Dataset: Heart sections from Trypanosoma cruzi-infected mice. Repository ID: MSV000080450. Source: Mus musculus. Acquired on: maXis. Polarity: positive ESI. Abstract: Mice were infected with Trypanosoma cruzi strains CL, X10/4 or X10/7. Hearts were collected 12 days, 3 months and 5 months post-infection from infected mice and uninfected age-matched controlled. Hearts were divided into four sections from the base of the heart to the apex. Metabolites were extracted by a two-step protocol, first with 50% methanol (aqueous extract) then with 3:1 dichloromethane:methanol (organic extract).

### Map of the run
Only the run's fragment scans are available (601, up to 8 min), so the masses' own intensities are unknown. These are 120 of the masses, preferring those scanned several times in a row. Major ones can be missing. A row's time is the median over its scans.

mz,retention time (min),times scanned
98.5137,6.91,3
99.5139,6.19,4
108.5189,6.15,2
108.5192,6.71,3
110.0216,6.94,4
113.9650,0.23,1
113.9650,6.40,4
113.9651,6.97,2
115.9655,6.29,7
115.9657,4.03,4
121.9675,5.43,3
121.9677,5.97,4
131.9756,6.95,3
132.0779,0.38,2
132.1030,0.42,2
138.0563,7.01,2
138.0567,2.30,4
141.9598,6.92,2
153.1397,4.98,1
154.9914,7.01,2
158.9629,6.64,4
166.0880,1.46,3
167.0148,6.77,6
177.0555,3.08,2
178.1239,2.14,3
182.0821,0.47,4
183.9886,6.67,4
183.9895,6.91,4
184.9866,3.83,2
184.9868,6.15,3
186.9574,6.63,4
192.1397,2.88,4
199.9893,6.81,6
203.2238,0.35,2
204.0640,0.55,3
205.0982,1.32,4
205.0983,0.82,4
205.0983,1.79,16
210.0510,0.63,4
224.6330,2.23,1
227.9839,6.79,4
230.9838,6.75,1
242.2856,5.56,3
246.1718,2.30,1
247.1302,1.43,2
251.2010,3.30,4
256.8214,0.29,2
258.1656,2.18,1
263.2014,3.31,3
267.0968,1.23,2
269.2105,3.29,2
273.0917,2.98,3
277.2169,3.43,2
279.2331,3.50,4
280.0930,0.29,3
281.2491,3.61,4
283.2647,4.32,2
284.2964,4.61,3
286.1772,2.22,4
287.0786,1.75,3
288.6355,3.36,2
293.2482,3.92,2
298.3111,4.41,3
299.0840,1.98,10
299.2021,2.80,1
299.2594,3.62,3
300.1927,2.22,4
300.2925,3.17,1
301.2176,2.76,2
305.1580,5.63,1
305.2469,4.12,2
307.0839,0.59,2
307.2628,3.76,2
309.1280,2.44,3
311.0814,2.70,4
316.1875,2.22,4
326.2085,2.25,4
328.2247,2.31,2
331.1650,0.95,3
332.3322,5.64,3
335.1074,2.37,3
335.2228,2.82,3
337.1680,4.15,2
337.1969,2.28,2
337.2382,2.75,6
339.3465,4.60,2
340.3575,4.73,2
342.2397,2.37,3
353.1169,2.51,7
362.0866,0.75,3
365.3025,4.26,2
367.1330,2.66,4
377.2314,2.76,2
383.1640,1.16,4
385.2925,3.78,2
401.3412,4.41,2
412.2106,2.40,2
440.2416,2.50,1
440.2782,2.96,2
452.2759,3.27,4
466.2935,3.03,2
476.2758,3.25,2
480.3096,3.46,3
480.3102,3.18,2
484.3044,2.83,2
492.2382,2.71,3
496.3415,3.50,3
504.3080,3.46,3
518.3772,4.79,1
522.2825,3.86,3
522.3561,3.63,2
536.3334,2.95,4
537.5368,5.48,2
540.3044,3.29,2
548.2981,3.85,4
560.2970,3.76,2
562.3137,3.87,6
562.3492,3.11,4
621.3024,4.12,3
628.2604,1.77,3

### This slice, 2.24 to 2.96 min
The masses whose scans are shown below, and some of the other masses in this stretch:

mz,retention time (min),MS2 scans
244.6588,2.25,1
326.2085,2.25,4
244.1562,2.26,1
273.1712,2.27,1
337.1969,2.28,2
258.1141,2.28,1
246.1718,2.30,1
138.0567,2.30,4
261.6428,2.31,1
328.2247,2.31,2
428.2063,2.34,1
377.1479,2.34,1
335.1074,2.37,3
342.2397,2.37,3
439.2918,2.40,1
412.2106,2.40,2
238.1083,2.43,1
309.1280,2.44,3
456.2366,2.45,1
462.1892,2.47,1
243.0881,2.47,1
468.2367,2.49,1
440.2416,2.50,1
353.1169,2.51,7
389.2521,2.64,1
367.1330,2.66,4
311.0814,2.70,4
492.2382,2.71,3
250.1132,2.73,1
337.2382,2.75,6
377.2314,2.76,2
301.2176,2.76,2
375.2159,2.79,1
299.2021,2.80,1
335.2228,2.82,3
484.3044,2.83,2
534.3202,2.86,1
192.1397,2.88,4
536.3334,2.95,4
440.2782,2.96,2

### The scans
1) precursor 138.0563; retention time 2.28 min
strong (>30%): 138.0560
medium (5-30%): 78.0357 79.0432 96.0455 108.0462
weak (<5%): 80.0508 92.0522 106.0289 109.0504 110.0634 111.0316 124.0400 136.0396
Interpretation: Ion formula C7H8NO2+; adduct and structure open. (p = 1.00). Class: Pyridines and derivatives.
Fragment ions: 78.0357 C5H4N+ (loss of C2H4O2); 80.0508 C5H6N+ (loss of C2H2O2); 96.0455 C5H6NO+ (loss of C2H2O); 106.0289 C6H4NO+ (loss of CH4O); 108.0462 C6H6NO+ (loss of CH2O); 124.0400 C6H6NO2+ (loss of CH2); 138.0560 precursor

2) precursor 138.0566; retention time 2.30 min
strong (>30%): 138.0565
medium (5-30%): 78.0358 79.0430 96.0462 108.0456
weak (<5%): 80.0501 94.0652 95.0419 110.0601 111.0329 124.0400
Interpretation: Ion formula C7H8NO2+; adduct and structure open. (p = 0.93). Class: Pyridines and derivatives. This scan alone may not settle the call.
Fragment ions: 78.0358 C5H4N+ (loss of C2H4O2); 80.0501 C5H6N+ (loss of C2H2O2); 94.0652 C6H8N+ (loss of CO2); 96.0462 C5H6NO+ (loss of C2H2O); 108.0456 C6H6NO+ (loss of CH2O); 110.0601 C6H8NO+ (loss of CO); 124.0400 C6H6NO2+ (loss of CH2); 138.0565 precursor

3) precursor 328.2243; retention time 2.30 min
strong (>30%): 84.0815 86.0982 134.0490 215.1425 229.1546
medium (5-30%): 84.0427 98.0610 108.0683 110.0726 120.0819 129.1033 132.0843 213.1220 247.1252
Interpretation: Ion formula probably C16H30N3O4+. This scan alone may not settle the call. (p = 0.72).
Fragment ions: 84.0815 C5H10N+; 86.0982 C5H12N+; 98.0610 C5H8NO+; 110.0726 C5H8N3+; 120.0819 C8H10N+; 129.1033 C6H13N2O+ (loss of C10H17NO3); 229.1546 C11H21N2O3+ (loss of C5H9NO)

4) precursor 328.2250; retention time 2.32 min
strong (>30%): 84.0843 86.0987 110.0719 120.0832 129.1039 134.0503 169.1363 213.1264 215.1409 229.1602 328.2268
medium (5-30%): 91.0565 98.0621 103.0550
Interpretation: Ion formula probably C16H30N3O4+. This scan alone may not settle the call. (p = 0.79).
Fragment ions: 86.0987 C5H12N+; 91.0565 C7H7+; 98.0621 C5H8NO+; 103.0550 C8H7+; 110.0719 C5H8N3+; 120.0832 C8H10N+; 129.1039 C6H13N2O+ (loss of C10H17NO3); 169.1363 C9H17N2O+ (loss of C7H13NO3); 215.1409 C10H19N2O3+ (loss of C6H11NO); 328.2268 precursor

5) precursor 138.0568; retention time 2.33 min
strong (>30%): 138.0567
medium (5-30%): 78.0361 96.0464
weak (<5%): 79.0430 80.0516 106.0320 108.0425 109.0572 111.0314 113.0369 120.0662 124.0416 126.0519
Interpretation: Ion formula C7H8NO2+; adduct and structure open. (p = 1.00). Class: Pyridines and derivatives.
Fragment ions: 78.0361 C5H4N+ (loss of C2H4O2); 80.0516 C5H6N+ (loss of C2H2O2); 96.0464 C5H6NO+ (loss of C2H2O); 124.0416 C6H6NO2+ (loss of CH2); 138.0567 precursor

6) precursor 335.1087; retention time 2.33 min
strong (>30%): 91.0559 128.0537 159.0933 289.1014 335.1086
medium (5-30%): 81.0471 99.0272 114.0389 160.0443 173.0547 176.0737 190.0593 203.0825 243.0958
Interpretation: Likely Penicillin G, CC1(C)SC2C(NC(=O)Cc3ccccc3)C(=O)N2C1C(=O)O or a close isomer (C16H18N2O4S, [M+H]+). (p = 0.73).
Fragment ions: 81.0471 C4H5N2+; 91.0559 C7H7+; 99.0272 C5H7S+; 114.0389 C5H8NS+; 128.0537 C6H10NS+; 159.0933 C10H11N2+ (loss of C6H8O4S); 160.0443 C6H10NO2S+ (loss of C10H9NO2); 173.0547 C6H9N2O4+ (loss of C10H10S); 203.0825 C11H11N2O2+ (loss of C5H8O2S); 243.0958 C14H15N2S+ (loss of C2H4O4); 289.1014 C15H17N2O2S+ (loss of CH2O2); 335.1086 precursor

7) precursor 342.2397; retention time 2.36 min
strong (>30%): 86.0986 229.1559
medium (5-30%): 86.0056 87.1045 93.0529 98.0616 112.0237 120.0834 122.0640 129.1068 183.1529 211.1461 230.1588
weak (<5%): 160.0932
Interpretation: [M+H]+ of C17H31N3O4; a weak lead is diprotin A, CCC(C)C(N)C(=O)N1CCCC1C(=O)NC(C(=O)O)C(C)CC or something close to it. (p = 0.58). Class: Carboxylic acids and derivatives.
Candidates for C17H31N3O4 [M+H]+, with the chance of each: diprotin A, CCC(C)C(N)C(=O)N1CCCC1C(=O)NC(C(=O)O)C(C)CC 0.44; Leu-Pro-Ile, CCC(C)C(NC(=O)C1CCCN1C(=O)C(N)CC(C)C)C(=O)O 0.06; Ile-Pro-Leu, CCC(C)C(N)C(=O)N1CCCC1C(=O)NC(CC(C)C)C(=O)O 0.06; something else 0.44
Fragment ions: 86.0986 C5H12N+; 98.0616 C5H8NO+; 120.0834 C8H10N+; 211.1461 C11H19N2O2+ (loss of C6H13NO2); 229.1559 C11H21N2O3+ (loss of C6H11NO)

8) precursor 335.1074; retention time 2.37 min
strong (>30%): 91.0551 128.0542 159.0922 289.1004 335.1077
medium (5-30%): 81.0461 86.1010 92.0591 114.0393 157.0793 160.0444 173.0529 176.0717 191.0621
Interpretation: Likely Penicillin G, CC1(C)SC2C(NC(=O)Cc3ccccc3)C(=O)N2C1C(=O)O or a close isomer (C16H18N2O4S, [M+H]+). (p = 0.71).
Fragment ions: 81.0461 C4H5N2+; 91.0551 C7H7+; 114.0393 C5H8NS+; 128.0542 C6H10NS+; 157.0793 C7H13N2S+ (loss of C9H6O4); 159.0922 C10H11N2+ (loss of C6H8O4S); 160.0444 C6H10NO2S+ (loss of C10H9NO2); 176.0717 C10H10NO2+ (loss of C6H9NO2S); 191.0621 C13H7N2+; 289.1004 C15H17N2O2S+ (loss of CH2O2); 335.1077 precursor

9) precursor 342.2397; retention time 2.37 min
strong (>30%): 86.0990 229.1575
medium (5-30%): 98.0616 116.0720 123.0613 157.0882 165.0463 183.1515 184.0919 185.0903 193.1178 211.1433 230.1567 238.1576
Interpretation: [M+H]+ of C17H31N3O4; a weak lead is diprotin A, CCC(C)C(N)C(=O)N1CCCC1C(=O)NC(C(=O)O)C(C)CC or something close to it. (p = 0.56). Class: Carboxylic acids and derivatives.
Candidates for C17H31N3O4 [M+H]+, with the chance of each: diprotin A, CCC(C)C(N)C(=O)N1CCCC1C(=O)NC(C(=O)O)C(C)CC 0.34; Ile-Pro-Leu, CCC(C)C(N)C(=O)N1CCCC1C(=O)NC(CC(C)C)C(=O)O 0.07; Ile-Ile-Pro, CCC(C)C(N)C(=O)NC(C(=O)N1CCCC1C(=O)O)C(C)CC 0.06; Ile-Leu-Pro, CCC(C)C(N)C(=O)NC(CC(C)C)C(=O)N1CCCC1C(=O)O 0.05; Leu-Pro-Ile, CCC(C)C(NC(=O)C1CCCN1C(=O)C(N)CC(C)C)C(=O)O 0.05; something else 0.43
Fragment ions: 98.0616 C5H8NO+; 116.0720 C5H10NO2+; 157.0882 C8H13O3+ (loss of C9H19N3O); 183.1515 C10H19N2O+ (loss of C7H13NO3); 193.1178 C7H17N2O4+ (loss of C10H15N); 211.1433 C11H19N2O2+ (loss of C6H13NO2); 230.1567 C15H20NO+; 238.1576 C12H20N3O2+ (loss of C5H12O2)

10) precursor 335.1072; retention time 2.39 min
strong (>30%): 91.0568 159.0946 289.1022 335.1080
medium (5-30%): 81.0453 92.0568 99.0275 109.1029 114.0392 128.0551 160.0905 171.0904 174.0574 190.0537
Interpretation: [M+H]+ of C16H18N2O4S; a weak lead is Penicillin G, CC1(C)SC2C(NC(=O)Cc3ccccc3)C(=O)N2C1C(=O)O or something close to it. (p = 0.56).
Fragment ions: 81.0453 C4H5N2+; 91.0568 C4H11S+; 99.0275 C5H7S+; 109.1029 C8H13+; 114.0392 C5H8NS+; 128.0551 C6H10NS+; 190.0537 C7H12NO3S+ (loss of C9H7NO); 289.1022 C15H17N2O2S+ (loss of CH2O2); 335.1080 precursor

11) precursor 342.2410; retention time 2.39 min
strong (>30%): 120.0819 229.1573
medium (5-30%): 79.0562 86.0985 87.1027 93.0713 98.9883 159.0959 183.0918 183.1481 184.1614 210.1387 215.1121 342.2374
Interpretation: [M+H]+ of C17H31N3O4; a weak lead is diprotin A, CCC(C)C(N)C(=O)N1CCCC1C(=O)NC(C(=O)O)C(C)CC or something close to it. This scan alone may not settle the call. (p = 0.52).
Candidates for C17H31N3O4 [M+H]+, with the chance of each: diprotin A, CCC(C)C(N)C(=O)N1CCCC1C(=O)NC(C(=O)O)C(C)CC 0.28; Ile-Pro-Leu, CCC(C)C(N)C(=O)N1CCCC1C(=O)NC(CC(C)C)C(=O)O 0.05; Ile-Ile-Pro, CCC(C)C(N)C(=O)NC(C(=O)N1CCCC1C(=O)O)C(C)CC 0.05; Ile-Leu-Pro, CCC(C)C(N)C(=O)NC(CC(C)C)C(=O)N1CCCC1C(=O)O 0.04; Leu-Pro-Ile, CCC(C)C(NC(=O)C1CCCN1C(=O)C(N)CC(C)C)C(=O)O 0.04; something else 0.54
Fragment ions: 79.0562 C6H7+; 86.0985 C5H12N+; 93.0713 C7H9+; 120.0819 C8H10N+; 183.0918 C12H11N2+; 183.1481 C10H19N2O+ (loss of C7H13NO3); 342.2374 precursor

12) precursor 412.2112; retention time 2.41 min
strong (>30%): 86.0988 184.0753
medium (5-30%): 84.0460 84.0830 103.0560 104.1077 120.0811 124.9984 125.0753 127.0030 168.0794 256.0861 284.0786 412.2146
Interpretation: Tentatively the lipid LPC 9:1;O (C17H34NO8P, [M+H]+). This scan alone may not settle the call. (p = 0.83).
Fragment ions: 84.0460 C4H6NO+; 84.0830 C5H10N+; 86.0988 C5H12N+; 103.0560 C8H7+; 104.1077 C5H14NO+; 120.0811 C8H10N+; 127.0030 C5H3O4+; 168.0794 C5H15NO3P+; 412.2146 precursor

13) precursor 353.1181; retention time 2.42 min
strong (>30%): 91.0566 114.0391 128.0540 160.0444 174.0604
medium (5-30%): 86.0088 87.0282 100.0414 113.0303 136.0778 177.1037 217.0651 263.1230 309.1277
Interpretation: Tentatively Benzylpenicilloic acid, CC1(C)SC(C(NC(=O)Cc2ccccc2)C(=O)O)NC1C(=O)O (C16H20N2O5S, [M+H]+). (p = 0.68). Class: Carboxylic acids and derivatives.
Candidates for C16H20N2O5S [M+H]+, with the chance of each: Benzylpenicilloic acid, CC1(C)SC(C(NC(=O)Cc2ccccc2)C(=O)O)NC1C(=O)O 0.68; CC1(C)C(C(=O)O)N2C(=O)C(NC(=O)Cc3ccccc3)C2[SH]1O 0.07; something else 0.25
Fragment ions: 87.0282 C4H7S+; 100.0414 C4H6NO2+; 114.0391 C5H8NS+; 128.0540 C6H10NS+; 136.0778 C8H10NO+; 160.0444 C6H10NO2S+ (loss of C10H11NO3); 174.0604 C7H12NO2S+ (loss of C9H9NO3); 177.1037 C10H13N2O+ (loss of C6H8O4S); 217.0651 C8H13N2O3S+ (loss of C8H8O2); 263.1230 C14H19N2OS+ (loss of C2H2O4); 309.1277 C15H21N2O3S+ (loss of CO2)

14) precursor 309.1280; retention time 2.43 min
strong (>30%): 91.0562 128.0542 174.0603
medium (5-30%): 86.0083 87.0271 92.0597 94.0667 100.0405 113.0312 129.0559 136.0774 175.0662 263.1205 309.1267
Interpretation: [M+H]+ of C15H20N2O3S, probably benzylpenilloic acid, CC1(C)SC(CNC(=O)Cc2ccccc2)NC1C(=O)O. (p = 0.76). Class: Carboxylic acids and derivatives.
Candidates for C15H20N2O3S [M+H]+, with the chance of each: benzylpenilloic acid, CC1(C)SC(CNC(=O)Cc2ccccc2)NC1C(=O)O 0.76; something else 0.24
Fragment ions: 86.0083 C3H4NS+; 87.0271 C4H7S+; 94.0667 C6H8N+; 100.0405 C4H6NO2+; 128.0542 C6H10NS+ (loss of C9H11NO3); 136.0774 C8H10NO+ from *NC(=O)Cc1ccccc1; 174.0603 C7H12NO2S+ from *CC1NC(C(=O)O)C(C)(C)S1; 263.1205 C14H19N2OS+ (loss of CH2O2); 309.1267 precursor

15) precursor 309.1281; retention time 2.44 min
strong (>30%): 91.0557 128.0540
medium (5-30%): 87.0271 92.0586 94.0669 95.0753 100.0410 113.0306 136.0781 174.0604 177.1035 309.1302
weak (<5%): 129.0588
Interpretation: [M+H]+ of C15H20N2O3S, probably benzylpenilloic acid, CC1(C)SC(CNC(=O)Cc2ccccc2)NC1C(=O)O. (p = 0.77). Class: Carboxylic acids and derivatives.
Candidates for C15H20N2O3S [M+H]+, with the chance of each: benzylpenilloic acid, CC1(C)SC(CNC(=O)Cc2ccccc2)NC1C(=O)O 0.77; something else 0.23
Fragment ions: 87.0271 C4H7S+; 91.0557 C7H7+ benzyl/tropylium; 94.0669 C6H8N+; 100.0410 C4H6NO2+; 128.0540 C6H10NS+ (loss of C9H11NO3); 174.0604 C7H12NO2S+ from *CC1NC(C(=O)O)C(C)(C)S1; 177.1035 C10H13N2O+ (loss of C5H8O2S); 309.1302 precursor

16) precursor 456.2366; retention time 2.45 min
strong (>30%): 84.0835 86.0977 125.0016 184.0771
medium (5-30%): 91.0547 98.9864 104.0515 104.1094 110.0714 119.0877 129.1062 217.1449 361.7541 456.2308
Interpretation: Ion formula probably C19H39NO9P+. This scan alone may not settle the call. (p = 0.70).
Fragment ions: 86.0977 C5H12N+; 91.0547 C7H7+; 98.9864 H4O4P+; 104.0515 C7H6N+; 104.1094 C5H14NO+; 119.0877 C9H11+; 125.0016 C2H6O4P+; 184.0771 C12H10NO+; 217.1449 C11H21O4+

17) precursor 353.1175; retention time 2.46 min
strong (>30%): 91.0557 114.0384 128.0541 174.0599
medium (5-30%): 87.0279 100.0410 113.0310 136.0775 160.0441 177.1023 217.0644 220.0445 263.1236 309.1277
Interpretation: Tentatively Benzylpenicilloic acid, CC1(C)SC(C(NC(=O)Cc2ccccc2)C(=O)O)NC1C(=O)O (C16H20N2O5S, [M+H]+). (p = 0.68). Class: Carboxylic acids and derivatives.
Candidates for C16H20N2O5S [M+H]+, with the chance of each: Benzylpenicilloic acid, CC1(C)SC(C(NC(=O)Cc2ccccc2)C(=O)O)NC1C(=O)O 0.68; CC1(C)C(C(=O)O)N2C(=O)C(NC(=O)Cc3ccccc3)C2[SH]1O 0.07; something else 0.25
Fragment ions: 87.0279 C4H7S+; 91.0557 C7H7+; 100.0410 C4H6NO2+; 114.0384 C5H8NS+; 128.0541 C6H10NS+; 136.0775 C8H10NO+; 160.0441 C6H10NO2S+ (loss of C10H11NO3); 174.0599 C7H12NO2S+ (loss of C9H9NO3); 177.1023 C10H13N2O+ (loss of C6H8O4S); 220.0445 C11H10NO2S+ (loss of C5H11NO3); 263.1236 C14H19N2OS+ (loss of C2H2O4); 309.1277 C15H21N2O3S+ (loss of CO2)

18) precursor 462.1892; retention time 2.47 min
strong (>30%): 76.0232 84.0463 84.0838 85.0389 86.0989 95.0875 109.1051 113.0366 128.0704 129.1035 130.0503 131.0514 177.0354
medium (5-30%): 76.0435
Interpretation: Ion formula probably C19H32N3O8S+. (p = 0.69). Class: Carboxylic acids and derivatives. This scan alone may not settle the call.
Fragment ions: 76.0232 C2H6NS+; 84.0463 C4H6NO+; 85.0389 C3H5N2O+; 95.0875 C7H11+; 113.0366 C4H5N2O2+; 128.0704 C6H10NO2+; 129.1035 C6H13N2O+; 130.0503 C5H8NO3+

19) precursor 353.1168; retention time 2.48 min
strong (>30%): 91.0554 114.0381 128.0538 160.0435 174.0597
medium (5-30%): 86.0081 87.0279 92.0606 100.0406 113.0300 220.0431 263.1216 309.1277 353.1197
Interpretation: Tentatively Benzylpenicilloic acid, CC1(C)SC(C(NC(=O)Cc2ccccc2)C(=O)O)NC1C(=O)O (C16H20N2O5S, [M+H]+). (p = 0.67). Class: Carboxylic acids and derivatives.
Candidates for C16H20N2O5S [M+H]+, with the chance of each: Benzylpenicilloic acid, CC1(C)SC(C(NC(=O)Cc2ccccc2)C(=O)O)NC1C(=O)O 0.67; CC1(C)C(C(=O)O)N2C(=O)C(NC(=O)Cc3ccccc3)C2[SH]1O 0.07; something else 0.26
Fragment ions: 86.0081 C3H4NS+; 87.0279 C4H7S+; 91.0554 C7H7+; 100.0406 C4H6NO2+; 114.0381 C5H8NS+; 128.0538 C6H10NS+; 160.0435 C6H10NO2S+ (loss of C10H11NO3); 174.0597 C7H12NO2S+ (loss of C9H9NO3); 263.1216 C14H19N2OS+ (loss of C2H2O4); 309.1277 C15H21N2O3S+ (loss of CO2); 353.1197 precursor

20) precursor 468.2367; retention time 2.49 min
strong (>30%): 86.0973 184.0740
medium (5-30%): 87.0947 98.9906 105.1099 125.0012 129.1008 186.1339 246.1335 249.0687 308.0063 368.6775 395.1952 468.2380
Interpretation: Tentatively the lipid LPC 12:2;O2 (C20H38NO9P, [M+H]+). This scan alone may not settle the call. (p = 0.66).
Fragment ions: 86.0973 C5H12N+; 125.0012 C2H6O4P+; 184.0740 C5H15NO4P+; 246.1335 C11H20NO5+; 468.2380 precursor

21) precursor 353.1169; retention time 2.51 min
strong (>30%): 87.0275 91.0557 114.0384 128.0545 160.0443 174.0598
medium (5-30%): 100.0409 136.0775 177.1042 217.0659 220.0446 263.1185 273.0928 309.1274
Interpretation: Tentatively Benzylpenicilloic acid, CC1(C)SC(C(NC(=O)Cc2ccccc2)C(=O)O)NC1C(=O)O (C16H20N2O5S, [M+H]+). (p = 0.66). Class: Carboxylic acids and derivatives.
Candidates for C16H20N2O5S [M+H]+, with the chance of each: Benzylpenicilloic acid, CC1(C)SC(C(NC(=O)Cc2ccccc2)C(=O)O)NC1C(=O)O 0.66; CC1(C)C(C(=O)O)N2C(=O)C(NC(=O)Cc3ccccc3)C2[SH]1O 0.07; something else 0.27
Fragment ions: 87.0275 C4H7S+; 91.0557 C7H7+; 100.0409 C4H6NO2+; 114.0384 C5H8NS+; 128.0545 C6H10NS+; 136.0775 C8H10NO+; 160.0443 C6H10NO2S+ (loss of C10H11NO3); 174.0598 C7H12NO2S+ (loss of C9H9NO3); 177.1042 C10H13N2O+ (loss of C6H8O4S); 217.0659 C8H13N2O3S+ (loss of C8H8O2); 220.0446 C11H10NO2S+ (loss of C5H11NO3); 309.1274 C15H21N2O3S+ (loss of CO2)

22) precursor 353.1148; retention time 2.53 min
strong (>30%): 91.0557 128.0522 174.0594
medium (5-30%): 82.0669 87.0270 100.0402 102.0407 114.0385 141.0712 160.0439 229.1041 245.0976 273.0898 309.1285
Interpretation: Likely formula C16H20N2O5S ([M+H]+, ion C16H21N2O5S+). (p = 0.74).
Candidates for C16H20N2O5S [M+H]+, with the chance of each: Benzylpenicilloic acid, CC1(C)SC(C(NC(=O)Cc2ccccc2)C(=O)O)NC1C(=O)O 0.39; CC1(C)C(C(=O)O)N2C(=O)C(NC(=O)Cc3ccccc3)C2[SH]1O 0.11; CC1(C)SCC(NC(=O)OCc2ccccc2)C(=O)NC1C(=O)O 0.07; something else 0.43
Fragment ions: 82.0669 C5H8N+; 87.0270 C4H7S+; 91.0557 C7H7+; 100.0402 C4H6NO2+; 114.0385 C5H8NS+; 128.0522 C6H10NS+; 141.0712 C11H9+; 160.0439 C6H10NO2S+ (loss of C10H11NO3); 174.0594 C7H12NO2S+ (loss of C9H9NO3); 245.0976 C10H17N2O3S+ (loss of C6H4O2); 309.1285 C15H21N2O3S+ (loss of CO2)

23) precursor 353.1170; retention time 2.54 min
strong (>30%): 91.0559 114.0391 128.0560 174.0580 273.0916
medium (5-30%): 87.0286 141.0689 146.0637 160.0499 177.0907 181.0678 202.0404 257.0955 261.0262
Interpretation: Ion formula probably C16H21N2O5S+. (p = 0.64).
Fragment ions: 87.0286 C4H7S+; 91.0559 C7H7+; 114.0391 C5H8NS+; 141.0689 C11H9+; 146.0637 C6H12NOS+; 177.0907 C11H13O2+ (loss of C5H8N2O3S); 261.0262 C13H9O4S+

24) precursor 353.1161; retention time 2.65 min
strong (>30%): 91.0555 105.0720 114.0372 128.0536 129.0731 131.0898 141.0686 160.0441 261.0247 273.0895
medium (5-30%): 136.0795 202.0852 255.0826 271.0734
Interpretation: Tentatively Benzylpenicilloic acid, CC1(C)SC(C(NC(=O)Cc2ccccc2)C(=O)O)NC1C(=O)O (C16H20N2O5S, [M+H]+). This scan alone may not settle the call. (p = 0.63).
Candidates for C16H20N2O5S [M+H]+, with the chance of each: Benzylpenicilloic acid, CC1(C)SC(C(NC(=O)Cc2ccccc2)C(=O)O)NC1C(=O)O 0.63; something else 0.37
Fragment ions: 91.0555 C7H7+; 114.0372 C5H8NS+; 128.0536 C6H10NS+; 129.0731 C7H13S+; 131.0898 C7H15S+; 136.0795 C5H14NOS+; 141.0686 C6H9N2O2+; 160.0441 C6H10NO2S+ (loss of C10H11NO3); 255.0826 C11H15N2O3S+ (loss of C5H6O2); 261.0247 C13H9O4S+

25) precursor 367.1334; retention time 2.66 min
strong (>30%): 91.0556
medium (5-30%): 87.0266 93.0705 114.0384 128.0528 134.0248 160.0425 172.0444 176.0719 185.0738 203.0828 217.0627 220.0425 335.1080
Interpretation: Ion formula probably C17H23N2O5S+. (p = 0.64).
Candidates for C17H22N2O5S [M+H]+, with the chance of each: COC(=O)C(NC(=O)Cc1ccccc1)C1NC(C(=O)O)C(C)(C)S1 0.11; COC(=O)C1NC(C(NC(=O)Cc2ccccc2)C(=O)O)SC1(C)C (in silico) 0.09; something else 0.80
Fragment ions: 87.0266 C4H7S+; 91.0556 C7H7+; 93.0705 C7H9+; 114.0384 C5H8NS+; 128.0528 C6H10NS+; 134.0248 C7H4NO2+; 160.0425 C6H10NO2S+; 172.0444 C7H10NO2S+ (loss of C10H13NO3); 176.0719 C10H10NO2+ (loss of C7H13NO3S); 203.0828 C11H11N2O2+ (loss of C6H12O3S); 217.0627 C11H9N2O3+ (loss of C6H14O2S); 335.1080 C16H19N2O4S+ (loss of CH4O)

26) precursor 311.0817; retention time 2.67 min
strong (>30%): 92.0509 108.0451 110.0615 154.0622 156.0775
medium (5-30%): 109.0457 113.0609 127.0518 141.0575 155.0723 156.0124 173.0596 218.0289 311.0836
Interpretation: [M+H]+ of C12H14N4O4S, probably Sulfadimethoxine, COc1cc(NS(=O)(=O)c2ccc(N)cc2)nc(OC)n1. (p = 0.74). Class: Benzene and substituted derivatives.
Candidates for C12H14N4O4S [M+H]+, with the chance of each: Sulfadimethoxine, COc1cc(NS(=O)(=O)c2ccc(N)cc2)nc(OC)n1 0.74; sulphamoprine, COc1cc(OC)nc(NS(=O)(=O)c2ccc(N)cc2)n1 0.09; Sulfadoxine, COc1ncnc(NS(=O)(=O)c2ccc(N)cc2)c1OC 0.05; something else 0.12
Fragment ions: 92.0509 C6H6N+ from *c1ccc(N)cc1; 108.0451 C6H6NO+; 110.0615 C6H8NO+; 113.0609 C6H9O2+ (loss of C6H6N4O2S); 127.0518 C5H7N2O2+ (loss of C7H8N2O2S); 154.0622 C6H8N3O2+ from *Nc1cc(OC)nc(OC)n1; 155.0723 C8H11O3+ (loss of C4H4N4OS); 156.0124 C6H6NO2S+ from *S(=O)(=O)c1ccc(N)cc1; 156.0775 C6H10N3O2+ from *Nc1cc(OC)nc(OC)n1; 218.0289 C11H8NO2S+ (loss of CH7N3O2); 311.0836 precursor

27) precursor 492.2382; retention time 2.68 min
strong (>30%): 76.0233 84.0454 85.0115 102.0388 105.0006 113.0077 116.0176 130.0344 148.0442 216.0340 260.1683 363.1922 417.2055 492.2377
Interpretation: Likely formula C21H37N3O8S ([M+H]+, ion C21H38N3O8S+). (p = 0.95). Class: Carboxylic acids and derivatives.
Candidates for C21H37N3O8S [M+H]+, with the chance of each: CCCCCCCCOC(=O)CCSCC(NC(=O)CCC(N)C(=O)O)C(=O)NCC(=O)O (in silico) 0.14; CCCCC(CC)COC(=O)CCSCC(NC(=O)CCC(N)C(=O)O)C(=O)NCC(=O)O (in silico) 0.03; something else 0.83
Fragment ions: 76.0233 C2H6NS+; 84.0454 C4H6NO+; 85.0115 C4H5S+; 102.0388 C4H8NS+; 105.0006 C3H5O2S+; 116.0176 C4H6NOS+; 130.0344 C5H8NOS+; 148.0442 C5H10NO2S+; 216.0340 C8H10NO4S+; 363.1922 C19H27N2O5+; 417.2055 C19H33N2O6S+ (loss of C2H5NO2); 492.2377 precursor

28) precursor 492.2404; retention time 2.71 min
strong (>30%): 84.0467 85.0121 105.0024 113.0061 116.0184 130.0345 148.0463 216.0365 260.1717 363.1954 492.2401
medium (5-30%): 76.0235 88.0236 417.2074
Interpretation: Likely formula C21H37N3O8S ([M+H]+, ion C21H38N3O8S+). (p = 0.95). Class: Carboxylic acids and derivatives.
Candidates for C21H37N3O8S [M+H]+, with the chance of each: CCCCCCCCOC(=O)CCSCC(NC(=O)CCC(N)C(=O)O)C(=O)NCC(=O)O (in silico) 0.14; CCCCC(CC)COC(=O)CCSCC(NC(=O)CCC(N)C(=O)O)C(=O)NCC(=O)O (in silico) 0.03; something else 0.83
Fragment ions: 76.0235 C2H6NS+; 84.0467 C4H6NO+; 85.0121 C4H5S+; 88.0236 C3H6NS+; 105.0024 C3H5O2S+; 113.0061 C5H5OS+; 116.0184 C4H6NOS+; 130.0345 C5H8NOS+; 260.1717 C13H26NO2S+; 363.1954 C16H31N2O5S+ (loss of C5H7NO3); 417.2074 C19H33N2O6S+ (loss of C2H5NO2); 492.2401 precursor

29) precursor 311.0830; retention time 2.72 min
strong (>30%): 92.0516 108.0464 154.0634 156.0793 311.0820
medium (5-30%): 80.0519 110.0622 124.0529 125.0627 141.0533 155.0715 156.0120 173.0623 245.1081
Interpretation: Tentatively Sulfadimethoxine, COc1cc(NS(=O)(=O)c2ccc(N)cc2)nc(OC)n1 (C12H14N4O4S, [M+H]+). This scan alone may not settle the call. (p = 0.61).
Candidates for C12H14N4O4S [M+H]+, with the chance of each: Sulfadimethoxine, COc1cc(NS(=O)(=O)c2ccc(N)cc2)nc(OC)n1 0.61; sulphamoprine, COc1cc(OC)nc(NS(=O)(=O)c2ccc(N)cc2)n1 0.06; Sulfadoxine, COc1ncnc(NS(=O)(=O)c2ccc(N)cc2)c1OC 0.05; something else 0.28
Fragment ions: 108.0464 C6H6NO+; 110.0622 C6H8NO+; 155.0715 C8H11O3+ (loss of C4H4N4OS); 156.0120 C6H6NO2S+ (loss of C6H9N3O2); 311.0820 precursor

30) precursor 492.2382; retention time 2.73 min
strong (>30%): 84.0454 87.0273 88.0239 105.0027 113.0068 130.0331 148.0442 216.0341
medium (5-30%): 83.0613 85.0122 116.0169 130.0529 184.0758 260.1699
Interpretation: Likely formula C21H37N3O8S ([M+H]+, ion C21H38N3O8S+). (p = 0.92). Class: Carboxylic acids and derivatives.
Candidates for C21H37N3O8S [M+H]+, with the chance of each: CCCCCCCCOC(=O)CCSCC(NC(=O)CCC(N)C(=O)O)C(=O)NCC(=O)O (in silico) 0.14; CCCCC(CC)COC(=O)CCSCC(NC(=O)CCC(N)C(=O)O)C(=O)NCC(=O)O (in silico) 0.03; something else 0.83
Fragment ions: 83.0613 C4H7N2+; 84.0454 C4H6NO+; 85.0122 C4H5S+; 87.0273 C4H7S+; 88.0239 C3H6NS+; 105.0027 C3H5O2S+; 113.0068 C5H5OS+; 116.0169 C4H6NOS+; 130.0331 C5H8NOS+; 148.0442 C5H10NO2S+; 216.0341 C8H10NO4S+; 260.1699 C13H26NO2S+

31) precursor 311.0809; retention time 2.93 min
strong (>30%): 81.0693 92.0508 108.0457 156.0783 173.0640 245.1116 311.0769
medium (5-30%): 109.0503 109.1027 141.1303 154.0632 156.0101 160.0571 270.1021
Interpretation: Tentatively Sulfadimethoxine, COc1cc(NS(=O)(=O)c2ccc(N)cc2)nc(OC)n1 (C12H14N4O4S, [M+H]+). (p = 0.56). Class: Benzene and substituted derivatives.
Candidates for C12H14N4O4S [M+H]+, with the chance of each: Sulfadimethoxine, COc1cc(NS(=O)(=O)c2ccc(N)cc2)nc(OC)n1 0.56; Sulfadoxine, COc1ncnc(NS(=O)(=O)c2ccc(N)cc2)c1OC 0.12; sulphamoprine, COc1cc(OC)nc(NS(=O)(=O)c2ccc(N)cc2)n1 0.05; something else 0.27
Fragment ions: 81.0693 C6H9+; 92.0508 C6H6N+; 108.0457 C6H6NO+; 109.1027 C8H13+; 154.0632 C6H8N3O2+ (loss of C6H7NO2S); 156.0783 C6H10N3O2+ (loss of C6H5NO2S); 173.0640 C8H13O2S+ (loss of C4H2N4O2)

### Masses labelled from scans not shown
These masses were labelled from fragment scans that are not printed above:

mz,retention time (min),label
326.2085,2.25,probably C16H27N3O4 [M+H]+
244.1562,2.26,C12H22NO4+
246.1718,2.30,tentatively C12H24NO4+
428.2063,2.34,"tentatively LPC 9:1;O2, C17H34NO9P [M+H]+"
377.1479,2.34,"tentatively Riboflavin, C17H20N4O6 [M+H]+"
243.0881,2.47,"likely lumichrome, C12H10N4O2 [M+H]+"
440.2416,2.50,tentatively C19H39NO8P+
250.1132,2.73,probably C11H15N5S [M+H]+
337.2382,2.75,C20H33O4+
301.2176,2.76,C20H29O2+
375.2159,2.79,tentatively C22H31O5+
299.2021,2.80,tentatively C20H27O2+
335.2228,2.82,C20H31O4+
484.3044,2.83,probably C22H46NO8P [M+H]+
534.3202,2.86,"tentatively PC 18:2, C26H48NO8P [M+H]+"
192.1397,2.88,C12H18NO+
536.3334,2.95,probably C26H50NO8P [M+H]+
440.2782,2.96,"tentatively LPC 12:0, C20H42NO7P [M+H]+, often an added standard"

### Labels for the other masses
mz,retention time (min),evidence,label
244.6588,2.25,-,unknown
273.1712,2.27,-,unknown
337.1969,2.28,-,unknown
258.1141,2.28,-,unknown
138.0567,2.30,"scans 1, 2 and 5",C7H8NO2+
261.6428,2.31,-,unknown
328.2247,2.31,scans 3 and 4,tentatively C16H30N3O4+
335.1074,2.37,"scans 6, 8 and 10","likely Penicillin G or an isomer, C16H18N2O4S [M+H]+"
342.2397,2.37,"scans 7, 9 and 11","tentatively diprotin A or an isomer, C17H31N3O4 [M+H]+"
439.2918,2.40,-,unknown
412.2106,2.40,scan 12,"tentatively LPC 9:1;O, C17H34NO8P [M+H]+"
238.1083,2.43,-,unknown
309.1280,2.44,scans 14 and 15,"likely benzylpenilloic acid, C15H20N2O3S [M+H]+"
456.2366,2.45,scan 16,tentatively C19H39NO9P+
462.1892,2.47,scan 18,tentatively C19H32N3O8S+
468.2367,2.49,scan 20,"tentatively LPC 12:2;O2, C20H38NO9P [M+H]+"
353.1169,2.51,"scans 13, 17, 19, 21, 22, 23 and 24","tentatively Benzylpenicilloic acid, C16H20N2O5S [M+H]+"
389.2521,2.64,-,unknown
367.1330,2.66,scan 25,tentatively C17H23N2O5S+
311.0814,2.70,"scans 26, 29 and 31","likely Sulfadimethoxine, C12H14N4O4S [M+H]+, often an added standard"
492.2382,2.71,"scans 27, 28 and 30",probably C21H37N3O8S [M+H]+
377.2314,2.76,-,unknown